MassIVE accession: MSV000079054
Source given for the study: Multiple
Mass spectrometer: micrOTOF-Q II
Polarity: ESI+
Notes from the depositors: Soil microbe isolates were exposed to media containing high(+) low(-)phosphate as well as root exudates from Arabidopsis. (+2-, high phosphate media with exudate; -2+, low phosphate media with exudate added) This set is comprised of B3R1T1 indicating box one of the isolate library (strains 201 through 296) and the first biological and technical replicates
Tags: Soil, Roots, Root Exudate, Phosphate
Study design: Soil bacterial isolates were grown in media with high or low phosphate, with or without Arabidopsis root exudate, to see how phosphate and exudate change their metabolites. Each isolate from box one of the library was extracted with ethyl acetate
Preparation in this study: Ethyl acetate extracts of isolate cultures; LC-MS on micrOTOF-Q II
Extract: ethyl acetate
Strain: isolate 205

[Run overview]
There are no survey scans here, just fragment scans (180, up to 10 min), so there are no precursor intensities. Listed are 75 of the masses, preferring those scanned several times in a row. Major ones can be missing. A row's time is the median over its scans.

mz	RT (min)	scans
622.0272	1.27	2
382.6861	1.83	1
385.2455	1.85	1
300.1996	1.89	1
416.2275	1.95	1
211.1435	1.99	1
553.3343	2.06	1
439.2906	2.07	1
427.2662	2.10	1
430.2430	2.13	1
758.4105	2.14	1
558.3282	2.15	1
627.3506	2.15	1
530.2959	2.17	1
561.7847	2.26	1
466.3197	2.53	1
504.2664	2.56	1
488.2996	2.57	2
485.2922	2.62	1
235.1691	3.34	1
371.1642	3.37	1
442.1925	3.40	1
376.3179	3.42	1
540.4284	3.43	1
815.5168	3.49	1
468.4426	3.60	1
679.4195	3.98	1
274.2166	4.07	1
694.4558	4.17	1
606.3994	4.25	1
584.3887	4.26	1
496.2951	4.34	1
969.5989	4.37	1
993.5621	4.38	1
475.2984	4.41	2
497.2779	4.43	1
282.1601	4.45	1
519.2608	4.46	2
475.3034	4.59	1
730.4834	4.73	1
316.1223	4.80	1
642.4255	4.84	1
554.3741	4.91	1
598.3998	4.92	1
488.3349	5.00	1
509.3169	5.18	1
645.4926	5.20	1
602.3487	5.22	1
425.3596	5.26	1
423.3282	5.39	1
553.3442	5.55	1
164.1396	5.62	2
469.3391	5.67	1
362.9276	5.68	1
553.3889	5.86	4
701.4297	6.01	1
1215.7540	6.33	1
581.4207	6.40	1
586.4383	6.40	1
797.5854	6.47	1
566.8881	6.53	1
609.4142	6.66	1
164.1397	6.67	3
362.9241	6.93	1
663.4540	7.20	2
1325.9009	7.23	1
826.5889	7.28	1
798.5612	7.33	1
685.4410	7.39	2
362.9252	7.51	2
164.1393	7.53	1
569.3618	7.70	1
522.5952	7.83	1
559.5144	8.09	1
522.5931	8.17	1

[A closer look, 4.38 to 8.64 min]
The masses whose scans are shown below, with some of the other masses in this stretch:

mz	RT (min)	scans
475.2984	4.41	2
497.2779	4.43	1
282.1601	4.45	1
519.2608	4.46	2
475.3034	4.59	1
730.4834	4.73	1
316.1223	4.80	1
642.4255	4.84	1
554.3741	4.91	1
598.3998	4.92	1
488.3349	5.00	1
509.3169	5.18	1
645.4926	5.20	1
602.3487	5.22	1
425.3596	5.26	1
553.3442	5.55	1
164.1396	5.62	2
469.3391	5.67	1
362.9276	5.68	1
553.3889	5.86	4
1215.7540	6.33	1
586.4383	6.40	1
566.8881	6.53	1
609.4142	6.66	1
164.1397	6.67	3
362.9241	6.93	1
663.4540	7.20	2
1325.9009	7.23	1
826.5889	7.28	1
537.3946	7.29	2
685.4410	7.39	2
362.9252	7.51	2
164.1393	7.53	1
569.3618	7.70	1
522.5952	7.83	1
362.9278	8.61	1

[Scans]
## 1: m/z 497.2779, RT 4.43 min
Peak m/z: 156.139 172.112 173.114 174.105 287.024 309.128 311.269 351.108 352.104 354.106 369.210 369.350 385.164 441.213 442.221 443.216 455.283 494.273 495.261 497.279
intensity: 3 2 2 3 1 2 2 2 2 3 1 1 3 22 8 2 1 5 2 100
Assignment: [M+Na]+ of C28H43O4P; best candidate, uncertain: bis(2,4-ditert-butylphenyl) hydrogen phosphate, CC(C)(C)c1ccc(OP(=O)(O)Oc2ccc(C(C)(C)C)cc2C(C)(C)C)c(C(C)(C)C)c1. Confidence 0.53. Class: Organic phosphoric acids and derivatives. This ion alone may not settle the call.
Fragment ions: 309.128: C16H22O4P+; 441.213: C24H35NaO4P+ (C4H8 lost); 497.279: C28H43NaO4P+ (precursor)

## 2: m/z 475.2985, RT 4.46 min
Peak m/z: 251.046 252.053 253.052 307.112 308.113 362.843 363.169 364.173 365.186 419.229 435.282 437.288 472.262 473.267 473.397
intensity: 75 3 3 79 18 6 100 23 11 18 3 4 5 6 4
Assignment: Comes out with scan 1, and the two masses fit one molecule, C28H43O4P, as [M+Na]+ there and [M+H]+ here. [M+H]+ of C28H43O4P; best candidate, uncertain: bis(2,4-ditert-butylphenyl) hydrogen phosphate, CC(C)(C)c1ccc(OP(=O)(O)Oc2ccc(C(C)(C)C)cc2C(C)(C)C)c(C(C)(C)C)c1. Confidence 0.57. Class: Organic phosphoric acids and derivatives.
Fragment ions: 307.112: C16H20O4P+; 363.169: C20H28O4P+; 365.186: C20H30O4P+
Chance of each structure for C28H43O4P [M+H]+: 0.57 bis(2,4-ditert-butylphenyl) hydrogen phosphate, CC(C)(C)c1ccc(OP(=O)(O)Oc2ccc(C(C)(C)C)cc2C(C)(C)C)c(C(C)(C)C)c1; 0.43 other

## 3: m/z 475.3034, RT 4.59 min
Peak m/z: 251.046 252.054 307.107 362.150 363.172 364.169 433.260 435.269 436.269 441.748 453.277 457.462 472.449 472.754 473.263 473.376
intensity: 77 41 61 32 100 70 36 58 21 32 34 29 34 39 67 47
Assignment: Ion formula C28H44O4P+; adduct and structure open. A better scan would help confirm this.

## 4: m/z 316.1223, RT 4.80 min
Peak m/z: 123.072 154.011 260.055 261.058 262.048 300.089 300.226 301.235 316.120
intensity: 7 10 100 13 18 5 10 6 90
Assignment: Ion formula probably C17H19ClN3O+. A better scan would help confirm this.

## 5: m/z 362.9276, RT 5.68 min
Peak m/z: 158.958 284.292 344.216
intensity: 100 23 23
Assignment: Reads as salt cluster ion. A better scan would help confirm this. Confidence 0.73.

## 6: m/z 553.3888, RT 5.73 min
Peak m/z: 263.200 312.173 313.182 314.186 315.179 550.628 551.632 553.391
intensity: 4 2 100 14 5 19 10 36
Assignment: Ion formula probably C30H58NaO5S+. Confidence 0.71.
Chance of each structure for C30H58O5S [M+Na]+: 0.37 Didodecyl 3,3'-sulphinylbispropionate, CCCCCCCCCCCCOC(=O)CC[S+]([O-])CCC(=O)OCCCCCCCCCCCC; 0.63 other

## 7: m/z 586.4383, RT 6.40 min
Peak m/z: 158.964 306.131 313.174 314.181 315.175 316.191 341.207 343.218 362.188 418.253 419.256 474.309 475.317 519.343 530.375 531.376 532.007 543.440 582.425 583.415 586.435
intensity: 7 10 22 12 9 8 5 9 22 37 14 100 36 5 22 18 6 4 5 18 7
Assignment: Ion C36H61NO3P+, likely [M+H]+ of C36H60NO3P; structure open. Confidence 0.79. Class: Benzene and substituted derivatives.
Fragment ions: 362.188: C20H29NO3P+; 418.253: C24H37NO3P+; 474.309: C28H45NO3P+; 530.375: C32H53NO3P+ (C4H8 lost); 586.435: C36H61NO3P+ (precursor)
Chance of each structure for C36H60NO3P [M+H]+: 0.11 CCCCN(CCCC)P(=O)(Oc1ccc(C(C)(C)C)cc1C(C)(C)C)Oc1ccc(C(C)(C)C)cc1C(C)(C)C (in silico); 0.03 CC(C)(C)c1cc(C(C)(C)C)c(OP(N)(=O)Oc2c(C(C)(C)C)cc(C(C)(C)C)cc2C(C)(C)C)c(C(C)(C)C)c1 (in silico); 0.86 other

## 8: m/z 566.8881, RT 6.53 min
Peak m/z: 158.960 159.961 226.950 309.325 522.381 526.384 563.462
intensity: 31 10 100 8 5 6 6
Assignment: Reads as salt cluster ion. Confidence 0.86.

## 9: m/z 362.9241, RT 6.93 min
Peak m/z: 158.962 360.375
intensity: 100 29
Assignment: Reads as salt cluster ion. A better scan would help confirm this. Confidence 0.68.

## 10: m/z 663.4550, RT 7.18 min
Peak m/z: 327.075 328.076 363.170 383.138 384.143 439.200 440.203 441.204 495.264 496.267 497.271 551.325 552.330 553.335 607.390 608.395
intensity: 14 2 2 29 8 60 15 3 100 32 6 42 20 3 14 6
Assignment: Likely Tris(2,4-di-tert-butylphenyl)phosphate, CC(C)(C)c1ccc(OP(=O)(Oc2ccc(C(C)(C)C)cc2C(C)(C)C)Oc2ccc(C(C)(C)C)cc2C(C)(C)C)c(C(C)(C)C)c1 (C42H63O4P, [M+H]+). Confidence 0.84. Class: Organic phosphoric acids and derivatives.
Fragment ions: 327.075: C18H16O4P+; 383.138: C22H24O4P+; 439.200: C26H32O4P+; 495.264: C30H40O4P+; 551.325: C34H48O4P+; 607.390: C38H56O4P+ (C4H8 lost)
Chance of each structure for C42H63O4P [M+H]+: 0.84 Tris(2,4-di-tert-butylphenyl)phosphate, CC(C)(C)c1ccc(OP(=O)(Oc2ccc(C(C)(C)C)cc2C(C)(C)C)Oc2ccc(C(C)(C)C)cc2C(C)(C)C)c(C(C)(C)C)c1; 0.16 other

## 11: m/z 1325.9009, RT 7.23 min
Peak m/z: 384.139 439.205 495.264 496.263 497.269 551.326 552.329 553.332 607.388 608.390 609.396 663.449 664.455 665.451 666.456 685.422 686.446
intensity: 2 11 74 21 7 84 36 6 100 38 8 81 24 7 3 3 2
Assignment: Appears at about the same time as scan 10, and the two masses fit one molecule, C42H63O4P, as [M+H]+ there and [2M+H]+ here. So this ion is probably C84H127O8P2+.

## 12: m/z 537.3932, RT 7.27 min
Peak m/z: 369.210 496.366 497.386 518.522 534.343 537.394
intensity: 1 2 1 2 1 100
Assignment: Ion formula probably C33H55ClN2Na+. Confidence 0.51.
Fragment ions: 369.210: C21H31ClN2Na+; 537.394: C33H55ClN2Na+ (precursor)

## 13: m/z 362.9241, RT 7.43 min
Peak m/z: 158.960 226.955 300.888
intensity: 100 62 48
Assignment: Reads as salt cluster ion. Confidence 0.80.

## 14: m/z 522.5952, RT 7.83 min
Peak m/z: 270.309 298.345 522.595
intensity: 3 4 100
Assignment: Ion formula probably C36H76N+. Confidence 0.59. Class: Organonitrogen compounds.
Fragment ions: 298.345: C20H44N+; 522.595: C36H76N+ (precursor)
Chance of each structure for C36H76N [M]+: 0.19 hexadecyl-dimethyl-octadecylazanium, CCCCCCCCCCCCCCCCCC[N+](C)(C)CCCCCCCCCCCCCCCC; 0.81 other

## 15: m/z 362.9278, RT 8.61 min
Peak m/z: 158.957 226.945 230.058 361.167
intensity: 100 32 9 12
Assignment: Reads as salt cluster ion. A better scan would help confirm this. Confidence 0.70.

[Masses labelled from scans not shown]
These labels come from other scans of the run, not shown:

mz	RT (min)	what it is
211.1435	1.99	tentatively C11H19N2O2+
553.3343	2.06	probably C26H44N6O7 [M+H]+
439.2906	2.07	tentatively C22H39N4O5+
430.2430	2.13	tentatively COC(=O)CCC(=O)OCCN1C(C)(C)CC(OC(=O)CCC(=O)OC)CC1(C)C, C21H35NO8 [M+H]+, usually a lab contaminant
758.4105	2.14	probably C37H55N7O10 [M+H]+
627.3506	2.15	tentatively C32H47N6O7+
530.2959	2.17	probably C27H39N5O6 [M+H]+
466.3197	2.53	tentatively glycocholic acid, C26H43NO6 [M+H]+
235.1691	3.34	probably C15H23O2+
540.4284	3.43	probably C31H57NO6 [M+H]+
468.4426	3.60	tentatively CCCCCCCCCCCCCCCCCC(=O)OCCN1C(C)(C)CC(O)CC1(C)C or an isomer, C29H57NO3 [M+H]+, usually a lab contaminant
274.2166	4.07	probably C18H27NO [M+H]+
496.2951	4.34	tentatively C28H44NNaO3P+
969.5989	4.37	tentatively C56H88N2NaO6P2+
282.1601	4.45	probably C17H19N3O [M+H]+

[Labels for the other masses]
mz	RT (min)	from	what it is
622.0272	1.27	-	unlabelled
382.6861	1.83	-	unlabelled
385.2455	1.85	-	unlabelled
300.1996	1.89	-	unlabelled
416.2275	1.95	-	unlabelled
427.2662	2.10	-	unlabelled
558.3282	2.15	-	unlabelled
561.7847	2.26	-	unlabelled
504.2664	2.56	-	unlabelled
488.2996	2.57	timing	probably [M+Na]+ of the molecule that gives 466.3197 (tentatively glycocholic acid)
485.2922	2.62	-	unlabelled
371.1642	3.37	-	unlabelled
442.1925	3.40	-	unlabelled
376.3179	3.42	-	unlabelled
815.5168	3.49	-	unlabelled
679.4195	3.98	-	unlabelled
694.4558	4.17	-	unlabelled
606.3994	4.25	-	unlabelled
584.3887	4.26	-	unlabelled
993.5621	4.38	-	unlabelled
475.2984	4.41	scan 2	tentatively bis(2,4-ditert-butylphenyl) hydrogen phosphate, C28H43O4P [M+H]+, usually a lab contaminant
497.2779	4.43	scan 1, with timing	probably [M+Na]+ of the molecule that gives 475.2984 (C28H43O4P), usually a lab contaminant
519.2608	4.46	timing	probably [M+2Na-H]+ of the molecule that gives 475.2984 (C28H43O4P), usually a lab contaminant
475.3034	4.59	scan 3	probably C28H44O4P+
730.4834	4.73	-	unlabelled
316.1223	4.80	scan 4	tentatively C17H19ClN3O+
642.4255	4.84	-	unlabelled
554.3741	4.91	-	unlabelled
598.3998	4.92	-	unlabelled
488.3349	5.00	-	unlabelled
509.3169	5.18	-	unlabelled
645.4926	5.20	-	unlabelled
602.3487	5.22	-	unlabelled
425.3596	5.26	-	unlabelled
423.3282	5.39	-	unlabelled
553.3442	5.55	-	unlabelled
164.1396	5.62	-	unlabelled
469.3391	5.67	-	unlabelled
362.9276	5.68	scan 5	probably a salt cluster ion
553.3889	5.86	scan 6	tentatively C30H58NaO5S+
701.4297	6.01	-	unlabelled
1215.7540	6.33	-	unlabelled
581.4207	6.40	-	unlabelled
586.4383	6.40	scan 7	probably C36H60NO3P [M+H]+
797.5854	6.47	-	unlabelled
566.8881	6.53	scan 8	probably a salt cluster ion
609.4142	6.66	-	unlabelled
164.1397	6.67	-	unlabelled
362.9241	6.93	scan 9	probably a salt cluster ion
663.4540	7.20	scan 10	likely Tris(2,4-di-tert-butylphenyl)phosphate, C42H63O4P [M+H]+, usually a lab contaminant
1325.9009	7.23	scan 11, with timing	probably [2M+H]+ of the molecule that gives 663.4540 (likely Tris(2,4-di-tert-butylphenyl)phosphate), usually a lab contaminant
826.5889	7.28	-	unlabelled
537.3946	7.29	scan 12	tentatively C33H55ClN2Na+
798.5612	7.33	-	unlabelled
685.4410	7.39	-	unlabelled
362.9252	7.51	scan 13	probably a salt cluster ion
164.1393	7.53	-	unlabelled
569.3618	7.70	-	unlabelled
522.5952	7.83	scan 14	tentatively C36H76N+
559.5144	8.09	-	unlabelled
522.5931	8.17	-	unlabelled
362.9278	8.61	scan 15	probably a salt cluster ion

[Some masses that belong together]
- At 2.53 min, 2 masses probably come from one molecule, tentatively glycocholic acid (C26H43NO6): 466.3197 [M+H]+ and 488.2996 [M+Na]+.
- At 4.41 min, 3 masses probably come from one molecule, tentatively bis(2,4-ditert-butylphenyl) hydrogen phosphate (C28H43O4P), usually a lab contaminant: 475.2984 [M+H]+, 497.2779 [M+Na]+ and 519.2608 [M+2Na-H]+.
- At 7.20 min, 2 masses probably come from one molecule, likely Tris(2,4-di-tert-butylphenyl)phosphate (C42H63O4P), usually a lab contaminant: 663.4540 [M+H]+ and 1325.9009 [2M+H]+.